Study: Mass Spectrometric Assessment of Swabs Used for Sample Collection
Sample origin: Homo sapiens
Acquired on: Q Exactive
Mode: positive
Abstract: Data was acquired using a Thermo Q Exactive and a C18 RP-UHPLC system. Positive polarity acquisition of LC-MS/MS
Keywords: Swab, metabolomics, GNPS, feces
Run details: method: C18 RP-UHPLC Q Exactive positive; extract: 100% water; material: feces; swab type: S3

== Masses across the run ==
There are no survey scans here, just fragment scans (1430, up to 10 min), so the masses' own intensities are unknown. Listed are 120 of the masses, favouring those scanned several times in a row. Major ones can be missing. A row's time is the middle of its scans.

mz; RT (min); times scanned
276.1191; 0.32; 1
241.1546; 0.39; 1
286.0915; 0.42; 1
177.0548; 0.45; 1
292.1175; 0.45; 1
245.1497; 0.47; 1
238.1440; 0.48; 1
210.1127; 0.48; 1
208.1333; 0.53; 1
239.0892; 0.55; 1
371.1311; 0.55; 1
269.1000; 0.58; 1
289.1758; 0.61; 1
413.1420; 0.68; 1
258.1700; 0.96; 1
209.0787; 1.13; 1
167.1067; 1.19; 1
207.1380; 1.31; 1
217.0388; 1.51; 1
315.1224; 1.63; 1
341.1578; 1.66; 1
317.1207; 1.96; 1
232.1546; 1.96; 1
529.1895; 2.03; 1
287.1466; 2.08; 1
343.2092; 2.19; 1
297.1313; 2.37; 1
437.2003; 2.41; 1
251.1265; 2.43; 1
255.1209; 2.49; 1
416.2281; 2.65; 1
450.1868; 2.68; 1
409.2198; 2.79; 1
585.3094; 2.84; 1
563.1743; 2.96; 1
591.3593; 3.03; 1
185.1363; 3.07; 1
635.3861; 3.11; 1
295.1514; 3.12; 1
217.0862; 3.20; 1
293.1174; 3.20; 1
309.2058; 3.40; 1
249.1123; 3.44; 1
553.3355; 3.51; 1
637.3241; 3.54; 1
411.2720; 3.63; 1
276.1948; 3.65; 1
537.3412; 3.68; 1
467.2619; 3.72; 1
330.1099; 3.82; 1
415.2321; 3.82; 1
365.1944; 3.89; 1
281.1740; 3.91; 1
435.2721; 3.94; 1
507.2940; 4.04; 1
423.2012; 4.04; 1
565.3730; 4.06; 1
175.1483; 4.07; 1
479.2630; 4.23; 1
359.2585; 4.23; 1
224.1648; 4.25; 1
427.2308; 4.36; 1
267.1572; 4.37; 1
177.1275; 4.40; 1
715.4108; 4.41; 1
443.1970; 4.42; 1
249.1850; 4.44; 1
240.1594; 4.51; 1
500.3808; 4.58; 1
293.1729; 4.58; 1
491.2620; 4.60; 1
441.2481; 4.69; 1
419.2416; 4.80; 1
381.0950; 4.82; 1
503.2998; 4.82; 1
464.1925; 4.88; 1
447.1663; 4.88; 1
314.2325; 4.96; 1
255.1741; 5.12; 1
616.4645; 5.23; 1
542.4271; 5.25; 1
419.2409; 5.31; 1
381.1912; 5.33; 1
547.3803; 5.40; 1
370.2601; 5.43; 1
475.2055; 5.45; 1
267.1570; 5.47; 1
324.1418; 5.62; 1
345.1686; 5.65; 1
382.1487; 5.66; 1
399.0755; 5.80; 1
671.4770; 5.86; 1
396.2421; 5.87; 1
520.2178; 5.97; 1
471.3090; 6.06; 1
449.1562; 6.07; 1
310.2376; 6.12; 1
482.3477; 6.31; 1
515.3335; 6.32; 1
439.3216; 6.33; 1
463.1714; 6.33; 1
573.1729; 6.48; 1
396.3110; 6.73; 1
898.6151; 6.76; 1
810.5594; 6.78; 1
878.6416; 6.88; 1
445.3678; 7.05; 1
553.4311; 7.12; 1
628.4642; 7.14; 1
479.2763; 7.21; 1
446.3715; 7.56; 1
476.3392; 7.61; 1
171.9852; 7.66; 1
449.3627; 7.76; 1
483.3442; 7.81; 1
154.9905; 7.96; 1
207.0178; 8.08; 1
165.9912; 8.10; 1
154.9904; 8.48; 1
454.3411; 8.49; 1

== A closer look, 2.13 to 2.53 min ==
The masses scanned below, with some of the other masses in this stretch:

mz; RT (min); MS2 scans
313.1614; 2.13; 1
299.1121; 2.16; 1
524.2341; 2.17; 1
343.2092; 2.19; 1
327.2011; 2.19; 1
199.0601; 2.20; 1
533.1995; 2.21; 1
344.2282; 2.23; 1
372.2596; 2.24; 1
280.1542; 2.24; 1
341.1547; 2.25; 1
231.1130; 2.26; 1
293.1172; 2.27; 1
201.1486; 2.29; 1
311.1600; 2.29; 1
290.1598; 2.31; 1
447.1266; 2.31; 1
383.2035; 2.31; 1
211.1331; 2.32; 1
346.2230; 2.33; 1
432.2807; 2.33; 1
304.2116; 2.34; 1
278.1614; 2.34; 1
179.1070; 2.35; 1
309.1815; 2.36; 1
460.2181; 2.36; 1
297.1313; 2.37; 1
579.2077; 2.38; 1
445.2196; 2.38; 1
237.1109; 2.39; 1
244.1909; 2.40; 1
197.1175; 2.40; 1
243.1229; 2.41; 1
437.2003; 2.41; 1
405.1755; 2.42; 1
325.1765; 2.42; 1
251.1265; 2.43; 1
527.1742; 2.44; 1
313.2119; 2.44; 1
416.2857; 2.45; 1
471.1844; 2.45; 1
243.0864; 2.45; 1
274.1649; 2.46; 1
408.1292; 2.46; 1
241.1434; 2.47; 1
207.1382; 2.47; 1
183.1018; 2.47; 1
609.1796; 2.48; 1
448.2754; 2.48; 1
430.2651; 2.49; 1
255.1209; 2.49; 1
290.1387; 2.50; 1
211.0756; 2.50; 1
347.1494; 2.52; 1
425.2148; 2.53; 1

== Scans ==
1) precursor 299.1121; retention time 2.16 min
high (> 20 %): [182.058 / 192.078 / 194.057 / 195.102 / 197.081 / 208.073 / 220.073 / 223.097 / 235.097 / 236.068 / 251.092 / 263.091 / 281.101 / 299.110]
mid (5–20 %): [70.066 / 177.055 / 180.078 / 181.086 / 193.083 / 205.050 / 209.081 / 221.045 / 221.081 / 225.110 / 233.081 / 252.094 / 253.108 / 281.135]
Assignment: Composition C14H19O7+; not identified further.
Peak assignments: 177.055 C10H9O3+ loss of C4H10O4; 181.086 C10H13O3+ loss of C4H6O4; 182.058 C9H10O4+•; 192.078 C11H12O3+•; 194.057 C10H10O4+•; 195.102 C11H15O3+ loss of C3H4O4; 197.081 C10H13O4+ loss of C4H6O3; 205.050 C11H9O4+; 208.073 C11H12O4+•; 209.081 C11H13O4+ loss of C3H6O3; 220.073 C12H12O4+•; 221.045 C11H9O5+; 221.081 C12H13O4+ loss of C2H6O3; 223.097 C12H15O4+ loss of C2H4O3; 233.081 C13H13O4+; 235.097 C13H15O4+ loss of CH2O2 + H2O; 236.068 C12H12O5+•; 251.092 C13H15O5+ loss of CH4O2; 253.108 C13H17O5+ loss of CH2O2; 263.091 C14H15O5+ loss of 2 H2O; 281.101 C14H17O6+ loss of H2O; 299.110 precursor

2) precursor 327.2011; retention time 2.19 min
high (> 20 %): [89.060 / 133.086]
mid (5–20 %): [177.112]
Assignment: Composition C14H31O8+; not identified further. Likely class: Organooxygen compounds.
Peak assignments: 89.060 C4H9O2+; 133.086 C6H13O3+ loss of C8H18O5; 177.112 C8H17O4+ loss of C6H14O4

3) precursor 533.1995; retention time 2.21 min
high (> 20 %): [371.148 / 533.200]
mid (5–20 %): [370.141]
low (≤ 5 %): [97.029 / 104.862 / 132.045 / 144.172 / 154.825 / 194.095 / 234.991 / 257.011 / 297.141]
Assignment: C25H34NaO11+; most likely C25H34O11 as [M+Na]+. No structure assigned.
Peak assignments: 97.029 C5H5O2+; 371.148 C19H24NaO6+ loss of C6H10O5; 533.200 precursor

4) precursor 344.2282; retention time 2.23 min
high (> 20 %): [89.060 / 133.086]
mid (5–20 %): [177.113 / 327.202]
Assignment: heptaethylene glycol, OCCOCCOCCOCCOCCOCCOCCO; C14H30O8, [M+NH4]+. No standard was run. Likely class: Organooxygen compounds.
Peak assignments: 89.060 C4H9O2+ (*CCOCCO); 133.086 C6H13O3+ (*CCOCCOCCO); 177.113 C8H17O4+ (*CCOCCOCCOCCO); 327.202 C14H31O8+ loss of NH3
Chance of each structure for C14H30O8 [M+NH4]+: heptaethylene glycol, OCCOCCOCCOCCOCCOCCOCCO 0.96; none of these 0.04

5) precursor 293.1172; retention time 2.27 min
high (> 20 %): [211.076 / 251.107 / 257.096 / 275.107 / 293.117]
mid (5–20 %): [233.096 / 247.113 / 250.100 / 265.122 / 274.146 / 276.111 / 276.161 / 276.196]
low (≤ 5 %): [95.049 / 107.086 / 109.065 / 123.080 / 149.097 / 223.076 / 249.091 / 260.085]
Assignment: Composition C19H17O3+; not identified further.
Peak assignments: 95.049 C6H7O+ loss of C13H10O2; 109.065 C7H9O+ loss of C12H8O2; 123.080 C8H11O+ loss of C11H6O2; 211.076 C14H11O2+ loss of C5H6O; 233.096 C17H13O+ loss of C2H4O2; 247.113 C18H15O+ loss of CH2O2; 249.091 C17H13O2+ loss of C2H4O; 251.107 C17H15O2+ loss of C2H2O; 257.096 C19H13O+ loss of 2 H2O; 265.122 C18H17O2+ loss of CO; 275.107 C19H15O2+ loss of H2O; 293.117 precursor

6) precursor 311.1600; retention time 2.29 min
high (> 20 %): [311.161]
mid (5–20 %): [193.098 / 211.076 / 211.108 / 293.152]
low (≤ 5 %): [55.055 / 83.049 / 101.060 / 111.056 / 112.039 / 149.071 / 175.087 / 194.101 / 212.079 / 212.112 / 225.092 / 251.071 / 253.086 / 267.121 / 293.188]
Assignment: Best formula C15H22N2O5 as [M+H]+; not identified further.
Peak assignments: 55.055 C4H7+; 83.049 C5H7O+; 101.060 C5H9O2+; 111.056 C5H7N2O+; 112.039 C5H6NO2+ loss of C10H17NO3; 149.071 C8H9N2O+ loss of C7H14O4; 175.087 C10H11N2O+ loss of C5H12O4; 193.098 C10H13N2O2+ loss of C5H10O3; 211.076 C14H11O2+; 211.108 C10H15N2O3+ loss of C5H8O2; 311.161 precursor

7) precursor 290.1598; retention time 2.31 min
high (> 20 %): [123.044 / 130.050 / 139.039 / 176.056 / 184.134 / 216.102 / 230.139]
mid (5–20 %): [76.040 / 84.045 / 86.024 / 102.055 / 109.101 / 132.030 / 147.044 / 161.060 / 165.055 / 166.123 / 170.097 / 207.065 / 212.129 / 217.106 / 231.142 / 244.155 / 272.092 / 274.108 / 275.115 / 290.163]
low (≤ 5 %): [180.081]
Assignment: C13H24NO6+; most likely C13H23NO6 as [M+H]+. No structure assigned. Likely class: Carboxylic acids and derivatives.
Peak assignments: 76.040 C2H6NO2+; 84.045 C4H6NO+; 86.024 C3H4NO2+; 102.055 C4H8NO2+ loss of C9H16O4; 109.101 C8H13+ loss of C5H11NO6; 123.044 C7H7O2+; 130.050 C5H8NO3+ loss of C8H16O3; 132.030 C4H6NO4+ loss of C9H18O2; 139.039 C7H7O3+; 147.044 C9H7O2+; 161.060 C10H9O2+; 166.123 C10H16NO+ loss of C3H8O5; 170.097 C12H12N+; 176.056 C6H10NO5+ loss of C7H14O; 184.134 C10H18NO2+ loss of C3H6O4; 212.129 C11H18NO3+ loss of C2H6O3; 230.139 C11H20NO4+ loss of C2H4O2; 244.155 C12H22NO4+ loss of CH2O2; 290.163 precursor

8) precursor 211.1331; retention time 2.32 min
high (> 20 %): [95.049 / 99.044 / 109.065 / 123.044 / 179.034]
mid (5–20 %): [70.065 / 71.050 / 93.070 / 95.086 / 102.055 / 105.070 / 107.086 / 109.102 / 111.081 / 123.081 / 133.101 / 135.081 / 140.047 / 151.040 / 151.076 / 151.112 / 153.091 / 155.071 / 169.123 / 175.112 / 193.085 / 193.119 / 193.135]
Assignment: Composition C12H19O3+; not identified further.
Peak assignments: 71.050 C4H7O+ loss of C8H12O2; 93.070 C7H9+ loss of C5H10O3; 95.049 C6H7O+ loss of C6H12O2; 95.086 C7H11+ loss of C5H8O3; 99.044 C5H7O2+ loss of C7H12O; 105.070 C8H9+ loss of C4H10O3; 107.086 C8H11+ loss of C4H8O3; 109.065 C7H9O+ loss of C5H10O2; 109.102 C8H13+ loss of C4H6O3; 111.081 C7H11O+ loss of C5H8O2; 123.044 C7H7O2+ loss of C5H12O; 123.081 C8H11O+ loss of C4H8O2; 133.101 C10H13+ loss of C2H6O3; 135.081 C9H11O+ loss of C3H8O2; 151.076 C9H11O2+ loss of C3H8O; 151.112 C10H15O+ loss of C2H4O2; 153.091 C9H13O2+ loss of C3H6O; 155.071 C8H11O3+ loss of C4H8; 169.123 C10H17O2+ loss of C2H2O; 175.112 C12H15O+ loss of 2 H2O

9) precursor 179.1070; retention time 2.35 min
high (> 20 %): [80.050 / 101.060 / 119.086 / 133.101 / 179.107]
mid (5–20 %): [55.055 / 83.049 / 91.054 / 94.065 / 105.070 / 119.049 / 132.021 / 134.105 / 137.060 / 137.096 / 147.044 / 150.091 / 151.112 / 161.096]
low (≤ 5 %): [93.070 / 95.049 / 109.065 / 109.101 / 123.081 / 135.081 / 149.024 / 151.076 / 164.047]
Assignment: Composition C11H15O2+; not identified further.
Peak assignments: 55.055 C4H7+ loss of C7H8O2; 83.049 C5H7O+ loss of C6H8O; 91.054 C7H7+ loss of C4H8O2; 93.070 C7H9+ loss of C4H6O2; 95.049 C6H7O+ loss of C5H8O; 101.060 C5H9O2+ loss of C6H6; 105.070 C8H9+ loss of C3H6O2; 109.065 C7H9O+ loss of C4H6O; 119.049 C8H7O+ loss of C3H8O; 119.086 C9H11+ loss of C2H4O2; 133.101 C10H13+ loss of CH2O2; 137.060 C8H9O2+ loss of C3H6; 137.096 C9H13O+ loss of C2H2O; 151.076 C9H11O2+ loss of C2H4; 151.112 C10H15O+ loss of CO; 161.096 C11H13O+ loss of H2O; 179.107 precursor

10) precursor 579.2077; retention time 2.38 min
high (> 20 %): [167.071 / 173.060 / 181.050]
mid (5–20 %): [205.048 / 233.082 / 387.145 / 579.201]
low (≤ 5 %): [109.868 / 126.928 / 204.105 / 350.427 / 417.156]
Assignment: Composition C28H35O13+; not identified further. Likely class: Lignan glycosides.
Peak assignments: 167.071 C9H11O3+; 173.060 C11H9O2+; 181.050 C9H9O4+; 233.082 C13H13O4+; 387.145 C21H23O7+ loss of C7H12O6; 417.156 C22H25O8+ loss of C6H10O5
Chance of each structure for C28H36O14 [M+H-H2O]+: COc1cc(C2OCC3(OC4OC(CO)C(O)C(O)C4O)C(c4cc(OC)c(O)c(OC)c4)OCC23)cc(OC)c1O 0.15; none of these 0.85

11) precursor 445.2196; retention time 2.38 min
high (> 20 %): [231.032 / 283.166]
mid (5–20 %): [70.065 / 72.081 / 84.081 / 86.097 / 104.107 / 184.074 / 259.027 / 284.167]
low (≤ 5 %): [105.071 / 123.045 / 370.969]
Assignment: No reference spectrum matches. No formula scored well. Fragments with one fitting formula: 104.107 C5H14NO+, 86.097 C5H12N+, 84.081 C5H10N+, 72.081 C4H10N+, 70.065 C4H8N+.

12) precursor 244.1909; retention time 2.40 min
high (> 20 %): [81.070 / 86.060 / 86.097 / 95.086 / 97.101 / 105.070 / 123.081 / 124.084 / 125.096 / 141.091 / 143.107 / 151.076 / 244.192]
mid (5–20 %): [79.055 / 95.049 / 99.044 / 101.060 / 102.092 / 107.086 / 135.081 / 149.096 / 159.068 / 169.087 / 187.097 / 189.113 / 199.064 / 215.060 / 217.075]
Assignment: Composition C13H26NO3+; not identified further.
Peak assignments: 79.055 C6H7+; 81.070 C6H9+ loss of C7H17NO3; 95.049 C6H7O+; 95.086 C7H11+ loss of C6H15NO3; 97.101 C7H13+ loss of C6H13NO3; 99.044 C5H7O2+ loss of C8H19NO; 101.060 C5H9O2+ loss of C8H17NO; 105.070 C8H9+; 107.086 C8H11+; 123.081 C8H11O+; 125.096 C8H13O+ loss of C5H13NO2; 141.091 C8H13O2+ loss of C5H13NO; 143.107 C8H15O2+ loss of C5H11NO; 149.096 C10H13O+; 244.192 precursor

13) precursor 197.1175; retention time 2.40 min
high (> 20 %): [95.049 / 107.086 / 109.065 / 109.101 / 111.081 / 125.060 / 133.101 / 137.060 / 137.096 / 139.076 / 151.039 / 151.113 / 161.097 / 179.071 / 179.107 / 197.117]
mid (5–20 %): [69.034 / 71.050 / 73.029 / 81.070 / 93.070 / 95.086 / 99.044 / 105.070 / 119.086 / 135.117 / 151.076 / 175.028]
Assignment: Composition C11H17O3+; not identified further.
Peak assignments: 69.034 C4H5O+ loss of C7H12O2; 71.050 C4H7O+ loss of C7H10O2; 73.029 C3H5O2+ loss of C8H12O; 81.070 C6H9+ loss of C5H8O3; 93.070 C7H9+ loss of C4H8O3; 95.049 C6H7O+ loss of C5H10O2; 95.086 C7H11+ loss of C4H6O3; 99.044 C5H7O2+ loss of C6H10O; 105.070 C8H9+ loss of C3H8O3; 107.086 C8H11+ loss of C3H6O3; 109.065 C7H9O+ loss of C4H8O2; 109.101 C8H13+ loss of C3H4O3; 111.081 C7H11O+ loss of C4H6O2; 119.086 C9H11+ loss of C2H6O3; 125.060 C7H9O2+ loss of C4H8O; 133.101 C10H13+ loss of CH2O2 + H2O; 135.117 C10H15+ loss of CH2O3; 137.060 C8H9O2+ loss of C3H8O; 137.096 C9H13O+ loss of C2H4O2; 139.076 C8H11O2+ loss of C3H6O; 151.076 C9H11O2+ loss of C2H6O; 151.113 C10H15O+ loss of CH2O2; 161.097 C11H13O+ loss of 2 H2O; 179.107 C11H15O2+ loss of H2O; 197.117 precursor

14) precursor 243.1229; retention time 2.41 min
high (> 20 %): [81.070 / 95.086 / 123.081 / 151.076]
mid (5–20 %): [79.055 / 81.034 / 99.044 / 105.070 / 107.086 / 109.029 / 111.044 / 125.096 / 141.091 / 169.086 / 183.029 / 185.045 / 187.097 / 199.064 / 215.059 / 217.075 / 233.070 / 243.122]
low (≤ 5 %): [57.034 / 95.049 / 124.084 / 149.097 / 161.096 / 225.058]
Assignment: Composition C12H19O5+; not identified further.
Peak assignments: 57.034 C3H5O+ loss of C9H14O4; 79.055 C6H7+ loss of C6H12O5; 81.034 C5H5O+ loss of C7H14O4; 81.070 C6H9+ loss of C6H10O5; 95.049 C6H7O+ loss of C6H12O4; 95.086 C7H11+ loss of C5H8O5; 99.044 C5H7O2+ loss of C7H12O3; 105.070 C8H9+ loss of C4H10O5; 107.086 C8H11+ loss of C4H8O5; 109.029 C6H5O2+ loss of C6H14O3; 111.044 C6H7O2+ loss of C6H12O3; 123.081 C8H11O+ loss of C4H8O4; 125.096 C8H13O+ loss of C4H6O4; 141.091 C8H13O2+ loss of C4H6O3; 151.076 C9H11O2+ loss of C3H8O3; 169.086 C9H13O3+ loss of C3H6O2; 185.045 C8H9O5+ loss of C4H10; 187.097 C9H15O4+ loss of C3H4O; 243.122 precursor

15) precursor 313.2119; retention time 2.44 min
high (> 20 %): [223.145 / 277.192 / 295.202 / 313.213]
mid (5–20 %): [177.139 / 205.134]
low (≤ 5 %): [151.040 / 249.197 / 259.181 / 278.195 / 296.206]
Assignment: Best ion formula, uncertain: C16H29N2O4+. Another ion of the same compound would help confirm this.
Peak assignments: 151.040 C8H7O3+; 177.139 C11H17N2+ loss of C5H12O4; 223.145 C12H19N2O2+ loss of C4H10O2; 259.181 C16H23N2O+ loss of 3 H2O; 277.192 C16H25N2O2+ loss of 2 H2O; 295.202 C16H27N2O3+ loss of H2O; 313.213 precursor

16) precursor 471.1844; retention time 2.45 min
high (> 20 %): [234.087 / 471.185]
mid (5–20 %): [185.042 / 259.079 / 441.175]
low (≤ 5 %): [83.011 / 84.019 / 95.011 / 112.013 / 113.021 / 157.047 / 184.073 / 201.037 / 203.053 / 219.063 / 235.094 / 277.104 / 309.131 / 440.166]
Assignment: C20H32NaO11+; most likely C20H32O11 as [M+Na]+. No structure assigned. Likely class: Benzene and substituted derivatives.
Peak assignments: 83.011 C2H4NaO2+; 95.011 C3H4NaO2+; 113.021 C3H6NaO3+; 157.047 C5H10NaO4+; 185.042 C6H10NaO5+; 201.037 C6H10NaO6+; 203.053 C6H12NaO6+; 219.063 C10H12NaO4+; 234.087 C11H15NaO4+•; 235.094 C11H16NaO4+; 259.079 C9H16NaO7+; 309.131 C14H22NaO6+ loss of C6H10O5; 441.175 C19H30NaO10+ loss of CH2O; 471.185 precursor
Chance of each structure for C20H32O11 [M+Na]+: COc1cc(CCCO)cc(OC)c1OC(CO)COC1OC(CO)C(O)C(O)C1O (in silico) 0.19; COc1cc(OC(CO)COC2OC(CO)C(O)C(O)C2O)c(OC)cc1CCCO 0.13; none of these 0.68

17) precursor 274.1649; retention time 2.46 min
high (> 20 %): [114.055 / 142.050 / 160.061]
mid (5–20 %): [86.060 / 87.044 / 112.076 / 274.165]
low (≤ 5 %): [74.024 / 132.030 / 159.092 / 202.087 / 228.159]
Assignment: C13H24NO5+; most likely C13H23NO5 as [M+H]+. No structure assigned. Likely class: Carboxylic acids and derivatives.
Peak assignments: 86.060 C4H8NO+ loss of C9H16O4; 87.044 C4H7O2+ loss of C9H17NO3; 112.076 C6H10NO+ loss of C7H14O4; 114.055 C5H8NO2+ loss of C8H16O3; 142.050 C6H8NO3+ loss of C7H16O2; 160.061 C6H10NO4+ loss of C7H14O; 228.159 C12H22NO3+ loss of CH2O2; 274.165 precursor
Chance of each structure for C13H23NO5 [M+H]+: CCCCCC(=O)CC(NCCCC(=O)O)C(=O)O (in silico) 0.21; none of these 0.79

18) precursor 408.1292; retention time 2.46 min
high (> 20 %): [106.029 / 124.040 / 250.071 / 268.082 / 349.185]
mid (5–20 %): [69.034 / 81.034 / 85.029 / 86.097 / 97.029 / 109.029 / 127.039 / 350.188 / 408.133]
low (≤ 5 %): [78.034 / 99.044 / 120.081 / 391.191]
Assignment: C19H22NO9+; most likely C19H21NO9 as [M+H]+. No structure assigned. Likely class: Organooxygen compounds.
Peak assignments: 69.034 C4H5O+; 81.034 C5H5O+; 85.029 C4H5O2+; 86.097 C5H12N+; 97.029 C5H5O2+; 106.029 C6H4NO+; 109.029 C6H5O2+; 124.040 C6H6NO2+; 127.039 C6H7O3+; 250.071 C12H12NO5+ loss of C7H10O4; 268.082 C12H14NO6+ loss of C7H8O3; 408.133 precursor
Chance of each structure for C19H21NO9 [M+H]+: COc1cc(O)ccc1OC1OC(COC(=O)c2cccnc2)C(O)C(O)C1O (in silico) 0.09; COc1cc(OC2OC(COC(=O)c3cccnc3)C(O)C(O)C2O)ccc1O (in silico) 0.03; none of these 0.88

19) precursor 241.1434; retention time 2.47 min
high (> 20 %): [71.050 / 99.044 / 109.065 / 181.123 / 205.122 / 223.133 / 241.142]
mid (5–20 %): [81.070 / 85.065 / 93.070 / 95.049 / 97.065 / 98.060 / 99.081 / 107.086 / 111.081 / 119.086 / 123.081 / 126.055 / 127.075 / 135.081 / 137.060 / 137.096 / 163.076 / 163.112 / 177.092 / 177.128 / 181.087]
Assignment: Composition C13H21O4+; not identified further.
Peak assignments: 71.050 C4H7O+ loss of C9H14O3; 81.070 C6H9+ loss of C7H12O4; 85.065 C5H9O+ loss of C8H12O3; 93.070 C7H9+ loss of C6H12O4; 95.049 C6H7O+ loss of C7H14O3; 97.065 C6H9O+ loss of C7H12O3; 99.044 C5H7O2+ loss of C8H14O2; 99.081 C6H11O+ loss of C7H10O3; 107.086 C8H11+ loss of C5H10O4; 109.065 C7H9O+ loss of C6H12O3; 111.081 C7H11O+ loss of C6H10O3; 119.086 C9H11+ loss of C4H10O4; 123.081 C8H11O+ loss of C5H10O3; 127.075 C7H11O2+ loss of C6H10O2; 135.081 C9H11O+ loss of C4H10O3; 137.060 C8H9O2+ loss of C5H12O2; 137.096 C9H13O+ loss of C4H8O3; 163.076 C10H11O2+; 163.112 C11H15O+ loss of C2H6O3; 177.092 C11H13O2+; 177.128 C12H17O+ loss of CH2O2 + H2O; 181.087 C10H13O3+ loss of C3H8O; 181.123 C11H17O2+ loss of C2H4O2; 205.122 C13H17O2+ loss of 2 H2O; 223.133 C13H19O3+ loss of H2O; 241.142 precursor
Chance of each structure for C13H20O4 [M+H]+: tridecane-2,5,8,11-tetrone, CCC(=O)CCC(=O)CCC(=O)CCC(C)=O 0.10; tridecane-2,5,8,12-tetrone, CC(=O)CCCC(=O)CCC(=O)CCC(C)=O 0.06; tridecane-2,5,9,12-tetrone, CC(=O)CCC(=O)CCCC(=O)CCC(C)=O 0.06; none of these 0.78

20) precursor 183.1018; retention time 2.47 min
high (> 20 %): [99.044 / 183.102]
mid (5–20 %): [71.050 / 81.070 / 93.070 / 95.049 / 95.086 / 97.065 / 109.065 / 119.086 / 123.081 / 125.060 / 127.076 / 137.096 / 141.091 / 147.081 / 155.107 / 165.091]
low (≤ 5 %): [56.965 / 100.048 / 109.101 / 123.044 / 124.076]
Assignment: Composition C10H15O3+; not identified further.
Peak assignments: 71.050 C4H7O+ loss of C6H8O2; 81.070 C6H9+ loss of C4H6O3; 93.070 C7H9+ loss of C3H6O3; 95.049 C6H7O+ loss of C4H8O2; 95.086 C7H11+ loss of C3H4O3; 97.065 C6H9O+ loss of C4H6O2; 99.044 C5H7O2+ loss of C5H8O; 109.065 C7H9O+ loss of C3H6O2; 109.101 C8H13+ loss of C2H2O3; 119.086 C9H11+ loss of CH2O2 + H2O; 123.044 C7H7O2+ loss of C3H8O; 123.081 C8H11O+ loss of C2H4O2; 125.060 C7H9O2+ loss of C3H6O; 127.076 C7H11O2+ loss of C3H4O; 137.096 C9H13O+ loss of CH2O2; 141.091 C8H13O2+ loss of C2H2O; 147.081 C10H11O+ loss of 2 H2O; 155.107 C9H15O2+ loss of CO; 165.091 C10H13O2+ loss of H2O; 183.102 precursor

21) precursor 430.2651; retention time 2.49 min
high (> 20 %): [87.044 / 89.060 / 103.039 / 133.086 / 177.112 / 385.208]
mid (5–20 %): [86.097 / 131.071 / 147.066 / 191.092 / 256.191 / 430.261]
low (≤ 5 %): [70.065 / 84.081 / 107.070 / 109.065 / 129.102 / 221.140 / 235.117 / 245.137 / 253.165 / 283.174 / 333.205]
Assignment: C18H40NO10+; most likely C18H36O10 as [M+NH4]+. No structure assigned.
Peak assignments: 87.044 C4H7O2+; 89.060 C4H9O2+; 103.039 C4H7O3+; 131.071 C6H11O3+; 133.086 C6H13O3+; 147.066 C6H11O4+; 177.112 C8H17O4+; 191.092 C8H15O5+; 385.208 C16H33O10+ loss of C2H7N; 430.261 precursor
Chance of each structure for C18H36O10 [M+NH4]+: CCOC(=O)COCCOCCOCCOCCOCCOCCOCCO 0.35; COC(=O)CCOCCOCCOCCOCCOCCOCCOCCO 0.13; none of these 0.52

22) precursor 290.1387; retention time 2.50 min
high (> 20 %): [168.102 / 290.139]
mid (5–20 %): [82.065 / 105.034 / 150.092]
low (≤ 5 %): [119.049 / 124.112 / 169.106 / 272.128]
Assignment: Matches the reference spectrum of Benzoylecgonine. Formula C16H19NO4, ion [M+H]+, structure CN1C2CCC1C(C(=O)O)C(OC(=O)c1ccccc1)C2. Belongs to Benzenoids > Benzene and substituted derivatives.
Peak assignments: 82.065 C5H8N+; 105.034 C7H5O+ benzoyl; 119.049 C8H7O+ loss of C8H13NO3; 124.112 C8H14N+ loss of C8H6O4; 150.092 C9H12NO+ loss of C7H8O3; 168.102 C9H14NO2+ (*C1CC2CCC(C1C(=O)O)N2C); 272.128 C16H18NO3+ loss of H2O; 290.139 precursor

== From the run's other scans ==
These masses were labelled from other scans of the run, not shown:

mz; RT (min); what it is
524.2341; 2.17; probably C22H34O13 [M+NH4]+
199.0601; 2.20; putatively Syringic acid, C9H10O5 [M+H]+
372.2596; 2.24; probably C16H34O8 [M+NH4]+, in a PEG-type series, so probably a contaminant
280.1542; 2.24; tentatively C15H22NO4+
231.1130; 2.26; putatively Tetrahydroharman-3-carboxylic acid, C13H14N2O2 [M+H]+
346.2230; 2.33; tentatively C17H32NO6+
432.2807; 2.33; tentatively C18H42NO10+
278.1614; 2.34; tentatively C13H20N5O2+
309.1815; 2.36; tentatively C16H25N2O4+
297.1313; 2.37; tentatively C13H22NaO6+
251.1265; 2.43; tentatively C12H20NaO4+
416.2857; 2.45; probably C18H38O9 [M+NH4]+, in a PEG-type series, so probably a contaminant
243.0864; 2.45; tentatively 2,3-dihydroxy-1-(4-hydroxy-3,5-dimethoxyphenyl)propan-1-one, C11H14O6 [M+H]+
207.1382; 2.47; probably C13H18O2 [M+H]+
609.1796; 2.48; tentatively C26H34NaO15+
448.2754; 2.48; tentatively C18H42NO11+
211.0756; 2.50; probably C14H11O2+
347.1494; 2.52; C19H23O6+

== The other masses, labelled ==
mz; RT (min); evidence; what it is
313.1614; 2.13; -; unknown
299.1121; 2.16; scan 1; C14H19O7+
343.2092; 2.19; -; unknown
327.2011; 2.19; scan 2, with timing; probably [M+H]+ of the molecule that gives 344.2282 (heptaethylene glycol), usually a lab contaminant
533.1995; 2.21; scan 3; probably C25H34O11 [M+Na]+
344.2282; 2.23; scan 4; heptaethylene glycol, C14H30O8 [M+NH4]+, usually a lab contaminant
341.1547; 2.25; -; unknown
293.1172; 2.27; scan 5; C19H17O3+
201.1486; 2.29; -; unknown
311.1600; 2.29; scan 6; probably C15H22N2O5 [M+H]+
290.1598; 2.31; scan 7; probably C13H23NO6 [M+H]+
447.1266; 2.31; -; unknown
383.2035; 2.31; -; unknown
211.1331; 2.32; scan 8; C12H19O3+
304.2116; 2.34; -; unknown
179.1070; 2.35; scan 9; C11H15O2+
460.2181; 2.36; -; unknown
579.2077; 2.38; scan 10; C28H35O13+
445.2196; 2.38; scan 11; unknown
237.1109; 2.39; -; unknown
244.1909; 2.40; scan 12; C13H26NO3+
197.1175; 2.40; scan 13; C11H17O3+
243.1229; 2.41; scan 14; C12H19O5+
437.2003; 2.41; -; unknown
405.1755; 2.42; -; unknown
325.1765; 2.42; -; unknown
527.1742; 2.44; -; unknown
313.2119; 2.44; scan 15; tentatively C16H29N2O4+
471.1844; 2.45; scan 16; probably C20H32O11 [M+Na]+
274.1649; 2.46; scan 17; probably C13H23NO5 [M+H]+
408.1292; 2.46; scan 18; probably C19H21NO9 [M+H]+
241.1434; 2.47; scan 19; C13H21O4+
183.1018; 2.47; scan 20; C10H15O3+
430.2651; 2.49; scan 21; probably C18H36O10 [M+NH4]+
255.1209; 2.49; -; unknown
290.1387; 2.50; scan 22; putatively Benzoylecgonine, C16H19NO4 [M+H]+
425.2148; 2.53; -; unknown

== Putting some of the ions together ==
- At 2.23 min, 2 masses probably come from one molecule, heptaethylene glycol (C14H30O8), usually a lab contaminant: 344.2282 [M+NH4]+ and 327.2011 [M+H]+.